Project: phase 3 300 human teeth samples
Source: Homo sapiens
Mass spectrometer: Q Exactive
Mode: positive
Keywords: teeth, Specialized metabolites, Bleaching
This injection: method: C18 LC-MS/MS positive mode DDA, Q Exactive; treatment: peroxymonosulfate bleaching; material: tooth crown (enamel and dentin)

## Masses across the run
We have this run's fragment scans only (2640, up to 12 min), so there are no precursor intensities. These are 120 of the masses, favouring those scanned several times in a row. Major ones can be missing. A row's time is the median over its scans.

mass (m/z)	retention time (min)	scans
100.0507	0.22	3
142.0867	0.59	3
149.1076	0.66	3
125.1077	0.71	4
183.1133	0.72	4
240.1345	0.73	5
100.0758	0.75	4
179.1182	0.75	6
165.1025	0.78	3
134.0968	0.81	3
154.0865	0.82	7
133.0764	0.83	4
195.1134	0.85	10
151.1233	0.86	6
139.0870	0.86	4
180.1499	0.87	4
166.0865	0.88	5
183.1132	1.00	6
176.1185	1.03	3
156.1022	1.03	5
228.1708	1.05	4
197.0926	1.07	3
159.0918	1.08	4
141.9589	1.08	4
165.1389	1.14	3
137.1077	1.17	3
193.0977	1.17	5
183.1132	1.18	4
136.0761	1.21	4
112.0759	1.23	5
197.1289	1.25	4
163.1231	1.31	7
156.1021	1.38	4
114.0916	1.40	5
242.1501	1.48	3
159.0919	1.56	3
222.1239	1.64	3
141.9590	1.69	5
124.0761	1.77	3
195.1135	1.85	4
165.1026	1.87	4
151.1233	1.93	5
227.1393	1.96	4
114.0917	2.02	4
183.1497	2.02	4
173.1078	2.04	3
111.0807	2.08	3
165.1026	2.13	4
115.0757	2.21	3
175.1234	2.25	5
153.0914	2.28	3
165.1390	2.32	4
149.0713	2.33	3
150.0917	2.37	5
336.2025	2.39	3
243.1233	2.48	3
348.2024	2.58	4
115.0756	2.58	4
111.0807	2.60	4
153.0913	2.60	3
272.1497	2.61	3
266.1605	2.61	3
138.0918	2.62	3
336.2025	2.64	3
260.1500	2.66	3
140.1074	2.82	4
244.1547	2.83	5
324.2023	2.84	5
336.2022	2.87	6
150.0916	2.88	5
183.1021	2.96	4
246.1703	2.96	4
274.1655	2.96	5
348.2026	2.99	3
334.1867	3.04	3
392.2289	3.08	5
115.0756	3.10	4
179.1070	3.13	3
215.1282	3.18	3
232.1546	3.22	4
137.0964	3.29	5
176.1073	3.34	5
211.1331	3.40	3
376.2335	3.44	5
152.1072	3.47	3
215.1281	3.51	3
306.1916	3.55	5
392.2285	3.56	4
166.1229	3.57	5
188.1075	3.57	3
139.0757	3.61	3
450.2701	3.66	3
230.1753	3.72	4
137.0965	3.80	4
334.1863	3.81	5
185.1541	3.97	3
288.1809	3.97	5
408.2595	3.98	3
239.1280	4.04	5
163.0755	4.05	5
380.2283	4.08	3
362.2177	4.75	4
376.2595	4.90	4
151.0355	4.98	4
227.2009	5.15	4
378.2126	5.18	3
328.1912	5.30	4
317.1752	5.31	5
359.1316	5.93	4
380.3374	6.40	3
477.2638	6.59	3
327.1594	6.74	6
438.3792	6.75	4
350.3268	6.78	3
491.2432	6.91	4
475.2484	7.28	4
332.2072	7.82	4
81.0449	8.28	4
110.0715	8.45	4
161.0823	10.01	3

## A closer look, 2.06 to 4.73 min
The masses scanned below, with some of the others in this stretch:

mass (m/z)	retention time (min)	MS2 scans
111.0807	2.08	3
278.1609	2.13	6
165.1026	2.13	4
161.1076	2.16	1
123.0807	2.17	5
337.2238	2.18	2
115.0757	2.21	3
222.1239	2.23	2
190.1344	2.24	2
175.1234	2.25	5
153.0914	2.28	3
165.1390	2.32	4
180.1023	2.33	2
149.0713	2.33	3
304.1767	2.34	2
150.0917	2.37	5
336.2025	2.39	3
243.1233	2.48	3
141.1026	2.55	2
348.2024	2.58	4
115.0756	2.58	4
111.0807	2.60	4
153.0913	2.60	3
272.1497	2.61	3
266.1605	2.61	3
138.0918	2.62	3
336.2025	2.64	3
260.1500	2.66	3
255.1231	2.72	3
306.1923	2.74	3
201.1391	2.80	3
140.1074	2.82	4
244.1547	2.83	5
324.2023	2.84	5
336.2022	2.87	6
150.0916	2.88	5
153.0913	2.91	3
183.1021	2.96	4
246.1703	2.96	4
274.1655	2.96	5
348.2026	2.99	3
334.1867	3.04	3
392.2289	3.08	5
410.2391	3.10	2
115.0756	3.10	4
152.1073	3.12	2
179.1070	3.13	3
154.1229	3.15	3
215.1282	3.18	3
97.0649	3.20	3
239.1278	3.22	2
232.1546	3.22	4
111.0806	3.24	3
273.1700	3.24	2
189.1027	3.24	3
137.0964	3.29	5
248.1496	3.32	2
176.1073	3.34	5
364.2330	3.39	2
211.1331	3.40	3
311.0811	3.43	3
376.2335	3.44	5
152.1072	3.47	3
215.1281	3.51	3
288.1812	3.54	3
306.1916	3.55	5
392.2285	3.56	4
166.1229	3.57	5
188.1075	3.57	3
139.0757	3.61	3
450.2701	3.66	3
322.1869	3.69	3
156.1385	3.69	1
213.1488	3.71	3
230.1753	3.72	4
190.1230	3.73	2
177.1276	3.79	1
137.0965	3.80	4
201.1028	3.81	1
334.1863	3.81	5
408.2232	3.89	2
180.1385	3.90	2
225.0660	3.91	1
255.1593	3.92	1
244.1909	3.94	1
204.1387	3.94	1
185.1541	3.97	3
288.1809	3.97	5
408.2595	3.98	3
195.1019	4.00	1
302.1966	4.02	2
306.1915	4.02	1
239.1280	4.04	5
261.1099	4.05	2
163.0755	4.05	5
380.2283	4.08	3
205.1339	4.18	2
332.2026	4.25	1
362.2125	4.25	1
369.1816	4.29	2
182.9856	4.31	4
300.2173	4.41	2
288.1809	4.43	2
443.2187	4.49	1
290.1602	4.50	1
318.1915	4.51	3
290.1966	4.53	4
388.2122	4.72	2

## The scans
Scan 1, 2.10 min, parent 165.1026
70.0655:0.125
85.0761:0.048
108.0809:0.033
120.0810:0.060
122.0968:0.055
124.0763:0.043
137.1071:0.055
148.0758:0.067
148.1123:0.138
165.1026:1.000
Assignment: The ion is C9H13N2O+. Confidence 0.99.
Peak assignments:
m/z 70.0655 C4H8N+ loss of C5H5NO
m/z 85.0761 C4H9N2+ loss of C5H4O
m/z 108.0809 C7H10N+ loss of C2H3NO
m/z 120.0810 C8H10N+ loss of CH3NO
m/z 122.0968 C8H12N+ loss of HNCO
m/z 124.0763 C7H10NO+ loss of C2H3N
m/z 137.1071 C8H13N2+ loss of CO
m/z 148.0758 C9H10NO+ loss of NH3
m/z 165.1026 C9H13N2O+ (precursor)

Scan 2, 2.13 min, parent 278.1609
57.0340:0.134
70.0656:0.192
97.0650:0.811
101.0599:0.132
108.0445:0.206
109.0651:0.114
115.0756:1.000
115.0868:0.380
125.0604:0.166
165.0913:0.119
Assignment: The ion is C12H24NO6+. This scan alone may not settle the call. Confidence 0.95.
Peak assignments:
m/z 57.0340 C3H5O+
m/z 97.0650 C6H9O+
m/z 101.0599 C5H9O2+
m/z 109.0651 C7H9O+
m/z 115.0756 C6H11O2+
m/z 125.0604 C7H9O2+
m/z 165.0913 C10H13O2+

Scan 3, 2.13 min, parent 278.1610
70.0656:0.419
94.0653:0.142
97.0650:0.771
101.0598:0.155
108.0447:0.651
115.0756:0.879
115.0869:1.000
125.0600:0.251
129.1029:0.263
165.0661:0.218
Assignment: The ion is C12H24NO6+. This scan alone may not settle the call. Confidence 0.93.
Peak assignments:
m/z 97.0650 C6H9O+
m/z 101.0598 C5H9O2+
m/z 115.0756 C6H11O2+
m/z 125.0600 C7H9O2+

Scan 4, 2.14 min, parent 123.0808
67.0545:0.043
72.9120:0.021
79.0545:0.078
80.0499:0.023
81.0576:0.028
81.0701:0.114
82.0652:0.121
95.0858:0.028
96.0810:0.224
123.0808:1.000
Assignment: Likely formula C8H10O ([M+H]+, ion C8H11O+).

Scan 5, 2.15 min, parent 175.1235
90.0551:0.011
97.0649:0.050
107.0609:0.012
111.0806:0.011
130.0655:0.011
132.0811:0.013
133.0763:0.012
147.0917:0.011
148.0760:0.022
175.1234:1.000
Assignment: Best ion formula, uncertain: C11H15N2+.

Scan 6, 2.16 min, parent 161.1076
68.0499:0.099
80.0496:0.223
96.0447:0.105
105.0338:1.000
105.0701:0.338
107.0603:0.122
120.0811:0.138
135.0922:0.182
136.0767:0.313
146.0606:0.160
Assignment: Best ion formula, uncertain: C10H13N2+. Much of the strong signal is not assigned to this ion.

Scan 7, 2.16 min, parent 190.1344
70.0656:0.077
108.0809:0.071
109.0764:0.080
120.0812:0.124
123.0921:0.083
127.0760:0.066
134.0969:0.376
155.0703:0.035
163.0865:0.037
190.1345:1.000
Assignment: Likely formula C11H15N3 ([M+H]+, ion C11H16N3+). Confidence 0.78.
Peak assignments:
m/z 70.0656 C4H8N+
m/z 108.0809 C7H10N+ loss of C4H6N2
m/z 109.0764 C6H9N2+ loss of C5H7N
m/z 120.0812 C8H10N+ loss of C3H6N2
m/z 134.0969 C9H12N+ loss of C2H4N2
m/z 190.1345 C11H16N3+ (precursor)

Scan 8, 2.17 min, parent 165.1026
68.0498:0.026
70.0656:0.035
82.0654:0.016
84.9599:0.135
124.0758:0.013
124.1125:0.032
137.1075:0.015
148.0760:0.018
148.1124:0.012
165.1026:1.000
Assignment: Best ion formula, uncertain: C9H13N2O+.

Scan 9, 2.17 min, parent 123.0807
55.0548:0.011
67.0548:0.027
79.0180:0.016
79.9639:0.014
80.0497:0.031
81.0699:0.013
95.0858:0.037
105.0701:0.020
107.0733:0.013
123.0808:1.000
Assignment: Likely formula C8H10O ([M+H]+, ion C8H11O+). Confidence 0.79.
Ranked candidates for C8H10O [M+H]+:
1,6-dimethylbicyclo[3.1.0]hex-3-en-2-one, CC1C2C=CC(=O)C12C (0.05)
4-methylcyclohexa-1,4-diene-1-carbaldehyde, CC1=CCC(C=O)=CC1 (0.05)
7-methylbicyclo[3.2.0]hept-2-en-6-one, CC1C(=O)C2CC=CC12 (0.04)
something else (0.86)
Peak assignments:
m/z 55.0548 C4H7+ loss of C4H4O
m/z 67.0548 C5H7+ loss of C3H4O
m/z 79.0180 C5H3O+ loss of C3H8
m/z 81.0699 C6H9+ loss of C2H2O
m/z 95.0858 C7H11+ loss of CO
m/z 105.0701 C8H9+ loss of H2O

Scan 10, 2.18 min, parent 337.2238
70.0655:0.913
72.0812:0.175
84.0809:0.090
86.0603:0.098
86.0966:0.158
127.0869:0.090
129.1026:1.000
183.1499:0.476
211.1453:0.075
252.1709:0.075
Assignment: Best ion formula, uncertain: C17H29N4O3+. This ion alone may not settle the call. Confidence 0.68.
Peak assignments:
m/z 70.0655 C4H8N+
m/z 72.0812 C4H10N+
m/z 84.0809 C5H10N+
m/z 86.0603 C4H8NO+
m/z 86.0966 C5H12N+
m/z 127.0869 C6H11N2O+
m/z 129.1026 C6H13N2O+
m/z 183.1499 C10H19N2O+
m/z 211.1453 C11H19N2O2+
m/z 252.1709 C13H22N3O2+ loss of C4H7NO

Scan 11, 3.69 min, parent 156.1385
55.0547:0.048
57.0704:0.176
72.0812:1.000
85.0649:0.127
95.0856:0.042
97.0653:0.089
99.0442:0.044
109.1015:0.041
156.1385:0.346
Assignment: Likely formula C9H17NO ([M+H]+, ion C9H18NO+). Confidence 0.85.
Peak assignments:
m/z 55.0547 C4H7+
m/z 57.0704 C4H9+ loss of C5H9NO
m/z 72.0812 C4H10N+ loss of C5H8O
m/z 85.0649 C5H9O+ loss of C4H9N
m/z 95.0856 C7H11+ loss of C2H7NO
m/z 97.0653 C6H9O+ loss of C3H9N
m/z 109.1015 C8H13+ loss of CH5NO
m/z 156.1385 C9H18NO+ (precursor)

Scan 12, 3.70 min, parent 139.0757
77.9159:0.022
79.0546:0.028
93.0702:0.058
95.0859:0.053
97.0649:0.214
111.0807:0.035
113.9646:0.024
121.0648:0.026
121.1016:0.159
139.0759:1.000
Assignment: The ion is C8H11O2+. Confidence 1.00.
Ranked candidates for C8H10O2 [M+H]+:
2-Acetyl-3,5-dimethylfuran, CC(=O)c1oc(C)cc1C (0.09)
3-Acetyl-2,5-dimethylfuran, CC(=O)c1cc(C)oc1C (0.07)
1-(4,5-dimethylfuran-2-yl)ethanone, CC(=O)c1cc(C)c(C)o1 (0.04)
[(E)-hex-2-en-4-ynyl] acetate, CC#CC=CCOC(C)=O (0.03)
something else (0.77)
Peak assignments:
m/z 79.0546 C6H7+ loss of C2H4O2
m/z 93.0702 C7H9+ loss of CH2O2
m/z 95.0859 C7H11+ loss of CO2
m/z 97.0649 C6H9O+ loss of C2H2O
m/z 111.0807 C7H11O+ loss of CO
m/z 121.0648 C8H9O+ loss of H2O
m/z 139.0759 C8H11O2+ (precursor)

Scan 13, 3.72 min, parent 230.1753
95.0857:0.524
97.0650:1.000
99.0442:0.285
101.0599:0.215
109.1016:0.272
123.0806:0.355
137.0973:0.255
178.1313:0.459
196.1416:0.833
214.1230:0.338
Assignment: Likely formula C12H20O3 ([M+NH4]+, ion C12H24NO3+). Confidence 0.92.
Peak assignments:
m/z 95.0857 C7H11+
m/z 97.0650 C6H9O+
m/z 99.0442 C5H7O2+
m/z 101.0599 C5H9O2+
m/z 109.1016 C8H13+
m/z 137.0973 C9H13O+

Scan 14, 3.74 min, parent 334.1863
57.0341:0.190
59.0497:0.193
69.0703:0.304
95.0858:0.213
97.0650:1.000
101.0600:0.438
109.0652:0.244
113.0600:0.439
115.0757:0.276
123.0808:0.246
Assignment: Likely formula C15H24O7 ([M+NH4]+, ion C15H28NO7+). Confidence 0.91.
Ranked candidates for C15H24O7 [M+NH4]+:
CC1(C)OCC(C2OC(C)(C)OC2C2OC(C)(C)OC2=O)O1 (0.11)
something else (0.89)
Peak assignments:
m/z 57.0341 C3H5O+
m/z 59.0497 C3H7O+
m/z 69.0703 C5H9+
m/z 95.0858 C7H11+
m/z 97.0650 C6H9O+
m/z 101.0600 C5H9O2+
m/z 109.0652 C7H9O+
m/z 113.0600 C6H9O2+
m/z 115.0757 C6H11O2+

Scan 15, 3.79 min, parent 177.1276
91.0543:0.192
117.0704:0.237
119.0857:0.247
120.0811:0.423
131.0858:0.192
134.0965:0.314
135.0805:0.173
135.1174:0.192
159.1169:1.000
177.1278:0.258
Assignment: Losses from the precursor: H2O to 159.1169, C2H2O to 135.1174, C3H6 to 135.0805, C2H6O to 131.0858. Low-mass fragments fit 159.1169 C12H15+, 135.1174 C10H15+, 134.0965 C9H12N+, 131.0858 C10H11+, 120.0811 C8H10N+, 119.0857 C9H11+, 117.0704 C9H9+, 91.0543 C7H7+. No confident formula. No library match.

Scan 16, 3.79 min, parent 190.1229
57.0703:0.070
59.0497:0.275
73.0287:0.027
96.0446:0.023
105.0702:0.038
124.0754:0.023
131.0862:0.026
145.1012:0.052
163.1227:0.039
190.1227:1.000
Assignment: The ion is C12H16NO+. Confidence 0.99.
Peak assignments:
m/z 57.0703 C4H9+
m/z 59.0497 C3H7O+
m/z 96.0446 C5H6NO+ loss of C7H10
m/z 105.0702 C8H9+ loss of C4H7NO
m/z 124.0754 C7H10NO+ loss of C5H6
m/z 131.0862 C10H11+ loss of C2H5NO
m/z 145.1012 C11H13+ loss of CH3NO
m/z 190.1227 C12H16NO+ (precursor)

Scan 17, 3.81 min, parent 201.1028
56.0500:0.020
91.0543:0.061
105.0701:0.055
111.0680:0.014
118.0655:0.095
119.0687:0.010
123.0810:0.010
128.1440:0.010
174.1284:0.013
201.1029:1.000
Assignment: Likely formula C12H12N2O ([M+H]+, ion C12H13N2O+). Confidence 0.87.
Ranked candidates for C12H12N2O [M+H]+:
4-benzylidene-2-ethyl-1H-imidazol-5-one, CCC1=NC(=Cc2ccccc2)C(=O)N1 (0.38)
something else (0.62)
Peak assignments:
m/z 56.0500 C3H6N+
m/z 91.0543 C7H7+
m/z 105.0701 C8H9+ loss of C4H4N2O
m/z 118.0655 C8H8N+ loss of C4H5NO
m/z 201.1029 C12H13N2O+ (precursor)

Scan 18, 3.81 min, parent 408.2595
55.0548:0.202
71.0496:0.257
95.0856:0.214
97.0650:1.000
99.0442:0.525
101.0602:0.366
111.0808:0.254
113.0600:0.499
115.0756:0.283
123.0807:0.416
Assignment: Likely formula C19H34O8 ([M+NH4]+, ion C19H38NO8+). Confidence 0.94.
Peak assignments:
m/z 55.0548 C4H7+
m/z 71.0496 C4H7O+
m/z 95.0856 C7H11+
m/z 97.0650 C6H9O+
m/z 99.0442 C5H7O2+
m/z 101.0602 C5H9O2+
m/z 111.0808 C7H11O+
m/z 113.0600 C6H9O2+
m/z 115.0756 C6H11O2+

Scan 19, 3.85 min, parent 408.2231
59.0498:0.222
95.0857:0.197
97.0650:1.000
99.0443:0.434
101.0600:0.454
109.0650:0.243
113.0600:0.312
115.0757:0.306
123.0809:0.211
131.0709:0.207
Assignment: Likely formula C18H30O9 ([M+NH4]+, ion C18H34NO9+). Confidence 0.98.
Peak assignments:
m/z 59.0498 C3H7O+
m/z 95.0857 C7H11+
m/z 97.0650 C6H9O+
m/z 99.0443 C5H7O2+
m/z 101.0600 C5H9O2+
m/z 109.0650 C7H9O+
m/z 113.0600 C6H9O2+
m/z 115.0757 C6H11O2+
m/z 131.0709 C6H11O3+

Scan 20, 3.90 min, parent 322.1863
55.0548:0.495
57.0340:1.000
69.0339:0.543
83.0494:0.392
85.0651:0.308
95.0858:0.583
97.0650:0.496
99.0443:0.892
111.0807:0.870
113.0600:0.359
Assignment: Likely formula C14H24O7 ([M+NH4]+, ion C14H28NO7+). Confidence 0.96.
Ranked candidates for C14H24O7 [M+NH4]+:
OCC(COCC1CO1)(COCC1CO1)COCC1CO1 (0.07)
1,2,4-tris(oxiran-2-ylmethoxy)pentan-3-ol, CC(OCC1CO1)C(O)C(COCC1CO1)OCC1CO1 (0.03)
something else (0.90)
Peak assignments:
m/z 55.0548 C4H7+
m/z 57.0340 C3H5O+
m/z 69.0339 C4H5O+
m/z 83.0494 C5H7O+
m/z 85.0651 C5H9O+
m/z 95.0858 C7H11+
m/z 97.0650 C6H9O+
m/z 99.0443 C5H7O2+
m/z 111.0807 C7H11O+
m/z 113.0600 C6H9O2+

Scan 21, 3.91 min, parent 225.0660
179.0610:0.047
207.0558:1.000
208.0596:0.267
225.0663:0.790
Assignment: Best structure, with high confidence: phenazine-1-carboxylic acid, O=C(O)c1cccc2nc3ccccc3nc12 (C13H8N2O2, [M+H]+). Confidence 0.95.
Ranked candidates for C13H8N2O2 [M+H]+:
phenazine-1-carboxylic acid, O=C(O)c1cccc2nc3ccccc3nc12 (0.95)
something else (0.05)
Peak assignments:
m/z 179.0610 C12H7N2+ loss of CH2O2
m/z 207.0558 C13H7N2O+ loss of H2O
m/z 225.0663 C13H9N2O2+ (precursor)

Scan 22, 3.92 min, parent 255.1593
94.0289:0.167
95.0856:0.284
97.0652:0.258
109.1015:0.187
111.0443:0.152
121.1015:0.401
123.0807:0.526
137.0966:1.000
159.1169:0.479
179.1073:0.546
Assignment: The ion is C14H23O4+. Confidence 1.00.
Peak assignments:
m/z 95.0856 C7H11+
m/z 97.0652 C6H9O+
m/z 109.1015 C8H13+
m/z 111.0443 C6H7O2+
m/z 121.1015 C9H13+
m/z 137.0966 C9H13O+
m/z 159.1169 C12H15+
m/z 179.1073 C11H15O2+ loss of C3H8O2

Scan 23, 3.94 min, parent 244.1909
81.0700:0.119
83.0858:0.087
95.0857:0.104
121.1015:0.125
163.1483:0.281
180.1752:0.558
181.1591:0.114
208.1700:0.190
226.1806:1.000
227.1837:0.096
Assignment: Likely formula C13H25NO3 ([M+H]+, ion C13H26NO3+). Confidence 0.97.
Ranked candidates for C13H25NO3 [M+H]+:
13-amino-13-oxotridecanoic acid, NC(=O)CCCCCCCCCCCC(=O)O (in silico) (0.21)
something else (0.79)
Peak assignments:
m/z 81.0700 C6H9+
m/z 83.0858 C6H11+
m/z 95.0857 C7H11+
m/z 121.1015 C9H13+
m/z 163.1483 C12H19+
m/z 180.1752 C12H22N+ loss of CH2O2 + H2O
m/z 181.1591 C12H21O+ loss of CH5NO2
m/z 208.1700 C13H22NO+ loss of 2 H2O
m/z 226.1806 C13H24NO2+ loss of H2O

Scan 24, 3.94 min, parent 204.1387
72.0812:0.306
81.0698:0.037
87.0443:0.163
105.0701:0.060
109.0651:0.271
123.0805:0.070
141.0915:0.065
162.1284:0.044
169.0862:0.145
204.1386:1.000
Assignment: The ion is C13H18NO+. Confidence 0.99.
Peak assignments:
m/z 72.0812 C4H10N+
m/z 81.0698 C6H9+
m/z 105.0701 C8H9+ loss of C5H9NO
m/z 109.0651 C7H9O+ loss of C6H9N
m/z 162.1284 C11H16N+ loss of C2H2O
m/z 204.1386 C13H18NO+ (precursor)

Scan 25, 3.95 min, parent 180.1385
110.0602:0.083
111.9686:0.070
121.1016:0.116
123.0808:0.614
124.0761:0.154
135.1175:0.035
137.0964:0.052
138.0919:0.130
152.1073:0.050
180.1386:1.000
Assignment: The ion is C11H18NO+. Confidence 1.00.
Peak assignments:
m/z 110.0602 C6H8NO+ loss of C5H10
m/z 121.1016 C9H13+ loss of C2H5NO
m/z 124.0761 C7H10NO+ loss of C4H8
m/z 135.1175 C10H15+ loss of CH3NO
m/z 137.0964 C9H13O+ loss of C2H5N
m/z 138.0919 C8H12NO+ loss of C3H6
m/z 152.1073 C9H14NO+ loss of C2H4
m/z 180.1386 C11H18NO+ (precursor)

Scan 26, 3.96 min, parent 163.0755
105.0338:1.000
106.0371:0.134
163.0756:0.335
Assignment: The ion is C10H11O2+. Possibly formed in the source. Confidence 1.00.
Peak assignments:
m/z 105.0338 C7H5O+ loss of C3H6O
m/z 163.0756 C10H11O2+ (precursor)

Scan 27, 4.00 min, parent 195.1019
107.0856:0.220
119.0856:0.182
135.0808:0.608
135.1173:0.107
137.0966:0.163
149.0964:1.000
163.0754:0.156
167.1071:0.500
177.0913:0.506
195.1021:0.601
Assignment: Likely formula C11H14O3 ([M+H]+, ion C11H15O3+). Confidence 0.87.
Peak assignments:
m/z 107.0856 C8H11+ loss of C3H4O3
m/z 119.0856 C9H11+ loss of C2H4O3
m/z 135.0808 C9H11O+ loss of C2H4O2
m/z 137.0966 C9H13O+ loss of C2H2O2
m/z 149.0964 C10H13O+ loss of CH2O2
m/z 163.0754 C10H11O2+ loss of CH4O
m/z 167.1071 C10H15O2+ loss of CO
m/z 177.0913 C11H13O2+ loss of H2O
m/z 195.1021 C11H15O3+ (precursor)

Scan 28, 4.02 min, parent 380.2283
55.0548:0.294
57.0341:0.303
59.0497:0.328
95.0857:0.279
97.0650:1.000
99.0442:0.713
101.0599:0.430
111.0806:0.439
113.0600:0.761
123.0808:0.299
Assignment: Likely formula C17H30O8 ([M+NH4]+, ion C17H34NO8+). Confidence 0.97.
Peak assignments:
m/z 55.0548 C4H7+
m/z 57.0341 C3H5O+
m/z 59.0497 C3H7O+
m/z 95.0857 C7H11+
m/z 97.0650 C6H9O+
m/z 99.0442 C5H7O2+
m/z 101.0599 C5H9O2+
m/z 111.0806 C7H11O+
m/z 113.0600 C6H9O2+

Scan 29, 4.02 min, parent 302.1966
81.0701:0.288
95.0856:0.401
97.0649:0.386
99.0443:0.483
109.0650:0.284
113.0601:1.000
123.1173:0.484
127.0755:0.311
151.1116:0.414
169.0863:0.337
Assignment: Likely formula C15H24O5 ([M+NH4]+, ion C15H28NO5+). Confidence 0.93.
Peak assignments:
m/z 81.0701 C6H9+
m/z 95.0856 C7H11+
m/z 97.0649 C6H9O+
m/z 99.0443 C5H7O2+
m/z 109.0650 C7H9O+
m/z 113.0601 C6H9O2+
m/z 123.1173 C9H15+
m/z 127.0755 C7H11O2+
m/z 151.1116 C10H15O+
m/z 169.0863 C9H13O3+

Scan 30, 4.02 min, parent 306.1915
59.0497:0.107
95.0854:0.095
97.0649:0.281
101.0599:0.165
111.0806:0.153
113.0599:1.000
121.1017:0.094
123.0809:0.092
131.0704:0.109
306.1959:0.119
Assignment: Likely formula C14H24O6 ([M+NH4]+, ion C14H28NO6+). Confidence 0.94.
Peak assignments:
m/z 59.0497 C3H7O+
m/z 95.0854 C7H11+
m/z 97.0649 C6H9O+
m/z 101.0599 C5H9O2+
m/z 111.0806 C7H11O+
m/z 113.0599 C6H9O2+
m/z 121.1017 C9H13+
m/z 131.0704 C6H11O3+

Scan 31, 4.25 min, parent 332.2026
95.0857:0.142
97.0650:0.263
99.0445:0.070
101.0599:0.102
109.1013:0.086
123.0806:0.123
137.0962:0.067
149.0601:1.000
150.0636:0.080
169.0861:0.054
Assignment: Low-mass fragments fit 109.1013 C8H13+, 101.0599 C5H9O2+, 99.0445 C5H7O2+, 97.0650 C6H9O+, 95.0857 C7H11+. No confident formula. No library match.

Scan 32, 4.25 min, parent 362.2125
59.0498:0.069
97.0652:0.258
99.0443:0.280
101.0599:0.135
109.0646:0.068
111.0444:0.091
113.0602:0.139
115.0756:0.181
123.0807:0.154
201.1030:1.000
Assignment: Low-mass fragments fit 115.0756 C6H11O2+, 113.0602 C6H9O2+, 111.0444 C6H7O2+, 101.0599 C5H9O2+, 99.0443 C5H7O2+, 97.0652 C6H9O+, 59.0498 C3H7O+. No confident formula. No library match.

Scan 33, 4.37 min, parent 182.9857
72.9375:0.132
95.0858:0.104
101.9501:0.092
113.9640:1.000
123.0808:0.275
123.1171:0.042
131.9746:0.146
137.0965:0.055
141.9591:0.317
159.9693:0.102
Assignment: Likely iron adduct ion: FeC5H7N2O2+. Confidence 0.75.

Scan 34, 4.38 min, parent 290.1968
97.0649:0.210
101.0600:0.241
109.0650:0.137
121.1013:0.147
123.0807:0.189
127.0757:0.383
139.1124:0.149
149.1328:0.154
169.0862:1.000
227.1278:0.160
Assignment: Likely formula C14H24O5 ([M+NH4]+, ion C14H28NO5+). Confidence 0.90.
Peak assignments:
m/z 97.0649 C6H9O+
m/z 101.0600 C5H9O2+
m/z 109.0650 C7H9O+
m/z 121.1013 C9H13+
m/z 127.0757 C7H11O2+
m/z 139.1124 C9H15O+
m/z 149.1328 C11H17+
m/z 227.1278 C12H19O4+

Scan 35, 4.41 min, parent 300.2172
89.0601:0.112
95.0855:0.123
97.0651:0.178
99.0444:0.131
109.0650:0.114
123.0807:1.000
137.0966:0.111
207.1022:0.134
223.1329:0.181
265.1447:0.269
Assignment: Best ion formula, uncertain: C16H30NO4+. Confidence 0.85.
Peak assignments:
m/z 95.0855 C7H11+
m/z 97.0651 C6H9O+
m/z 99.0444 C5H7O2+
m/z 109.0650 C7H9O+
m/z 137.0966 C9H13O+
m/z 223.1329 C13H19O3+

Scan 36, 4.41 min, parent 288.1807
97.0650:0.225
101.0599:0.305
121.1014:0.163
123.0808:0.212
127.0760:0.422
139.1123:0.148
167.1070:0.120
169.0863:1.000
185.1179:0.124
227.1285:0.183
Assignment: Likely formula C14H22O5 ([M+NH4]+, ion C14H26NO5+). Confidence 0.76.
Peak assignments:
m/z 97.0650 C6H9O+
m/z 101.0599 C5H9O2+
m/z 121.1014 C9H13+
m/z 127.0760 C7H11O2+
m/z 139.1123 C9H15O+
m/z 167.1070 C10H15O2+
m/z 169.0863 C9H13O3+
m/z 185.1179 C10H17O3+
m/z 227.1285 C12H19O4+ loss of C2H7NO

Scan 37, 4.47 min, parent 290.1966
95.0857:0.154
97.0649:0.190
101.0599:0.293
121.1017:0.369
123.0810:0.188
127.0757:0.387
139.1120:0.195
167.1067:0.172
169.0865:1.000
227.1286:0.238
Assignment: Likely formula C14H24O5 ([M+NH4]+, ion C14H28NO5+). Confidence 0.90.
Peak assignments:
m/z 95.0857 C7H11+
m/z 97.0649 C6H9O+
m/z 101.0599 C5H9O2+
m/z 121.1017 C9H13+
m/z 127.0757 C7H11O2+
m/z 139.1120 C9H15O+
m/z 227.1286 C12H19O4+

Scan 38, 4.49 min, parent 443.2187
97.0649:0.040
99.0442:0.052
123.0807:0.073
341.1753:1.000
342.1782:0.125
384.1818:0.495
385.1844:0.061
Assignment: Candidate ion formulas, none certain: C24H31N2O6+, score 0.72. The first would be C24H30N2O6 as [M+H]+. If C24H31N2O6+: fragments: 384.1818 C22H26NO5+, 341.1753 C21H25O4+, 99.0442 C5H7O2+, 97.0649 C6H9O+. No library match.

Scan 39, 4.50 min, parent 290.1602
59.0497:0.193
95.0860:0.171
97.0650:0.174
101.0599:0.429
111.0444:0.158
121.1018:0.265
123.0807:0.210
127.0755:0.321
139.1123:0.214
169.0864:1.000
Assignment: Likely formula C13H23NO6 ([M+H]+, ion C13H24NO6+). Confidence 0.80.
Ranked candidates for C13H23NO6 [M+H]+:
diethyl 2-[(2S)-4-methyl-1-nitropentan-2-yl]propanedioate, CCOC(=O)C(C(=O)OCC)C(CC(C)C)C[N+](=O)[O-] (0.20)
diethyl 2-(2-nitropropan-2-yl)hexanedioate, CCOC(=O)CCCC(C(=O)OCC)C(C)(C)[N+](=O)[O-] (0.03)
something else (0.77)
Peak assignments:
m/z 59.0497 C3H7O+
m/z 95.0860 C7H11+
m/z 97.0650 C6H9O+
m/z 101.0599 C5H9O2+
m/z 111.0444 C6H7O2+
m/z 121.1018 C9H13+
m/z 127.0755 C7H11O2+
m/z 139.1123 C9H15O+
m/z 169.0864 C9H13O3+

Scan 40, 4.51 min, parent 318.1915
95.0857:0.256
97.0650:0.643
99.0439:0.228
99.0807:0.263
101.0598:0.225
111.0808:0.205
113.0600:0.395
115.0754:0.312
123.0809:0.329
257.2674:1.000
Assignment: Likely formula C15H24O6 ([M+NH4]+, ion C15H28NO6+). Confidence 0.91.
Peak assignments:
m/z 95.0857 C7H11+
m/z 97.0650 C6H9O+
m/z 99.0439 C5H7O2+
m/z 99.0807 C6H11O+
m/z 101.0598 C5H9O2+
m/z 111.0808 C7H11O+
m/z 113.0600 C6H9O2+
m/z 115.0754 C6H11O2+

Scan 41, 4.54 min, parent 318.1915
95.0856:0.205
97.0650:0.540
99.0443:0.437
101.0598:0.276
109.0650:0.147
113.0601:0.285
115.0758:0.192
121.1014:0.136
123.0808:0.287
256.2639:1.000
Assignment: Likely formula C15H24O6 ([M+NH4]+, ion C15H28NO6+). This scan alone may not settle the call. Confidence 0.77.
Peak assignments:
m/z 95.0856 C7H11+
m/z 97.0650 C6H9O+
m/z 99.0443 C5H7O2+
m/z 101.0598 C5H9O2+
m/z 109.0650 C7H9O+
m/z 113.0601 C6H9O2+
m/z 115.0758 C6H11O2+
m/z 121.1014 C9H13+

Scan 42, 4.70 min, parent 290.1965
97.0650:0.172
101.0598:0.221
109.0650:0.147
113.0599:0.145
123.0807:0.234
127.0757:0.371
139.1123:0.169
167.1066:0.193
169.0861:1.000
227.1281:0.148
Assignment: Likely formula C14H24O5 ([M+NH4]+, ion C14H28NO5+). Confidence 0.89.
Peak assignments:
m/z 97.0650 C6H9O+
m/z 101.0598 C5H9O2+
m/z 109.0650 C7H9O+
m/z 113.0599 C6H9O2+
m/z 127.0757 C7H11O2+
m/z 139.1123 C9H15O+
m/z 227.1281 C12H19O4+

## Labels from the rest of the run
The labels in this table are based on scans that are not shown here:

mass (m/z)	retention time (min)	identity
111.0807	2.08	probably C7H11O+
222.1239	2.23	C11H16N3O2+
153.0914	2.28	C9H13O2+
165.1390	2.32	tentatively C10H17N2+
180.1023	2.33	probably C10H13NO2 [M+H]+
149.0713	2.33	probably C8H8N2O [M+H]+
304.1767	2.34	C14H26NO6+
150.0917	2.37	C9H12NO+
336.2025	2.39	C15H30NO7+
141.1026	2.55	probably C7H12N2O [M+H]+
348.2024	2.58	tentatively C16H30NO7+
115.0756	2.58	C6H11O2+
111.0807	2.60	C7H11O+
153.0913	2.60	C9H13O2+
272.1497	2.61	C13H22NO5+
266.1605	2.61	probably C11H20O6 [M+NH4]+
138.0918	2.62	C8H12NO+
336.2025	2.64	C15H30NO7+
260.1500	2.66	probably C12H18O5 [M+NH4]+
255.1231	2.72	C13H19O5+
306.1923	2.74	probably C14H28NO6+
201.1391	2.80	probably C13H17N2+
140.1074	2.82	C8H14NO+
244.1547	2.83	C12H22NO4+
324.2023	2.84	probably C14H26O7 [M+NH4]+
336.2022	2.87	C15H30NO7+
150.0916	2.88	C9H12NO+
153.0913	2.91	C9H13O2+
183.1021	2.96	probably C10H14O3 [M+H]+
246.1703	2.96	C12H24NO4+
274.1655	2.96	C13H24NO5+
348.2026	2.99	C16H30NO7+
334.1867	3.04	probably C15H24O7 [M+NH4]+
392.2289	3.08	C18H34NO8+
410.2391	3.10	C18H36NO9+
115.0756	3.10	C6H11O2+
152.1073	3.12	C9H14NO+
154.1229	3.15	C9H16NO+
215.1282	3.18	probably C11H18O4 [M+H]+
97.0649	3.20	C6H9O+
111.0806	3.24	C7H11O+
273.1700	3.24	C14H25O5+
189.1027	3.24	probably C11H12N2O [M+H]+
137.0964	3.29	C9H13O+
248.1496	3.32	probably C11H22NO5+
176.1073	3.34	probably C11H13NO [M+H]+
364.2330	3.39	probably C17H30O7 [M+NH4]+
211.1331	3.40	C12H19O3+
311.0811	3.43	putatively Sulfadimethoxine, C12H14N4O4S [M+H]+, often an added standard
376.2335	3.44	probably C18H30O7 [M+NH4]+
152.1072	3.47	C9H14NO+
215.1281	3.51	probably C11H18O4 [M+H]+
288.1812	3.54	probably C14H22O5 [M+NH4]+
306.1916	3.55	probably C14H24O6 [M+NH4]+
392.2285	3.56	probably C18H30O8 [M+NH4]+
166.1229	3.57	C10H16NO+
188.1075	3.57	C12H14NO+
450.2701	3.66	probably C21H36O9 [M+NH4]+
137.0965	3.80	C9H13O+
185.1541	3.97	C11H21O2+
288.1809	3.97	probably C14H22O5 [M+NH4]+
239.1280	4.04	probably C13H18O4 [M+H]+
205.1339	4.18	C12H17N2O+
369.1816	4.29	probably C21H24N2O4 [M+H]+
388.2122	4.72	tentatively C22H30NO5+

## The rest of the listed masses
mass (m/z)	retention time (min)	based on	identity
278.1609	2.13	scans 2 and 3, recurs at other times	probably C12H24NO6+ (perhaps background, or a peak's tail)
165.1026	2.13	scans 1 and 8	C9H13N2O+
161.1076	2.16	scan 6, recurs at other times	tentatively C10H13N2+ (the spectrum may be mixed) (perhaps background, or a peak's tail)
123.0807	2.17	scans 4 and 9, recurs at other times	probably C8H10O [M+H]+ (perhaps background, or a peak's tail)
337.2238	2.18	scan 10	tentatively C17H29N4O3+
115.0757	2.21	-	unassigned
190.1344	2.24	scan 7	probably C11H15N3 [M+H]+
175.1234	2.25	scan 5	tentatively C11H15N2+
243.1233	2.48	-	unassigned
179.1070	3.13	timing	probably [M+H-2H2O]+ of the molecule that gives 215.1282 (C11H18O4)
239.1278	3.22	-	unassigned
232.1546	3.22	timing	probably [M+NH4]+ of the molecule that gives 215.1282 (C11H18O4)
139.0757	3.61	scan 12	C8H11O2+
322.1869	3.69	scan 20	probably C14H24O7 [M+NH4]+
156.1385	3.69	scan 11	probably C9H17NO [M+H]+
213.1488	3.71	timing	probably [M+H]+ of the molecule that gives 230.1753 (C12H20O3)
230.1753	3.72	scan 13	probably C12H20O3 [M+NH4]+
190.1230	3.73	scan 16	C12H16NO+
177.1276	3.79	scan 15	unassigned
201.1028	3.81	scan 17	probably C12H12N2O [M+H]+
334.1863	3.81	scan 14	probably C15H24O7 [M+NH4]+
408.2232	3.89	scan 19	probably C18H30O9 [M+NH4]+
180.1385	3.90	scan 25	C11H18NO+
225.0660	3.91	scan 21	phenazine-1-carboxylic acid, C13H8N2O2 [M+H]+
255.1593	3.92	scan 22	C14H23O4+
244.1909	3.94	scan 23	probably C13H25NO3 [M+H]+
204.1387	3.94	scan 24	C13H18NO+
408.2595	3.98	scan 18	probably C19H34O8 [M+NH4]+
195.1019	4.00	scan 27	probably C11H14O3 [M+H]+
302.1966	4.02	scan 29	probably C15H24O5 [M+NH4]+
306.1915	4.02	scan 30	probably C14H24O6 [M+NH4]+
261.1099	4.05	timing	probably [M+Na]+ of the molecule that gives 239.1280 (C13H18O4)
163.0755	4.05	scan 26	C10H11O2+
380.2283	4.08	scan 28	probably C17H30O8 [M+NH4]+
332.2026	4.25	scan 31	unassigned
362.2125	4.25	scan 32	unassigned
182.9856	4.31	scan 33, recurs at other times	probably an iron adduct ion (perhaps background, or a peak's tail)
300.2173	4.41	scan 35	tentatively C16H30NO4+
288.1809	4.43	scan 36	probably C14H22O5 [M+NH4]+
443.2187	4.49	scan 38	unassigned
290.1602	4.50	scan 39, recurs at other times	probably C13H23NO6 [M+H]+ (perhaps background, or a peak's tail)
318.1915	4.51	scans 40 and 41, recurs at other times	probably C15H24O6 [M+NH4]+ (perhaps background, or a peak's tail)
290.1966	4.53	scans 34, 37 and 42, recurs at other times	probably C14H24O5 [M+NH4]+ (perhaps background, or a peak's tail)

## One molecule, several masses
- At 3.18 min, 3 masses probably come from one molecule, C11H18O4: 215.1282 [M+H]+, 232.1546 [M+NH4]+ and 179.1070 [M+H-2H2O]+.
- At 3.72 min, 2 masses probably come from one molecule, C12H20O3: 230.1753 [M+NH4]+ and 213.1488 [M+H]+.
- At 4.04 min, 2 masses probably come from one molecule, C13H18O4: 239.1280 [M+H]+ and 261.1099 [M+Na]+.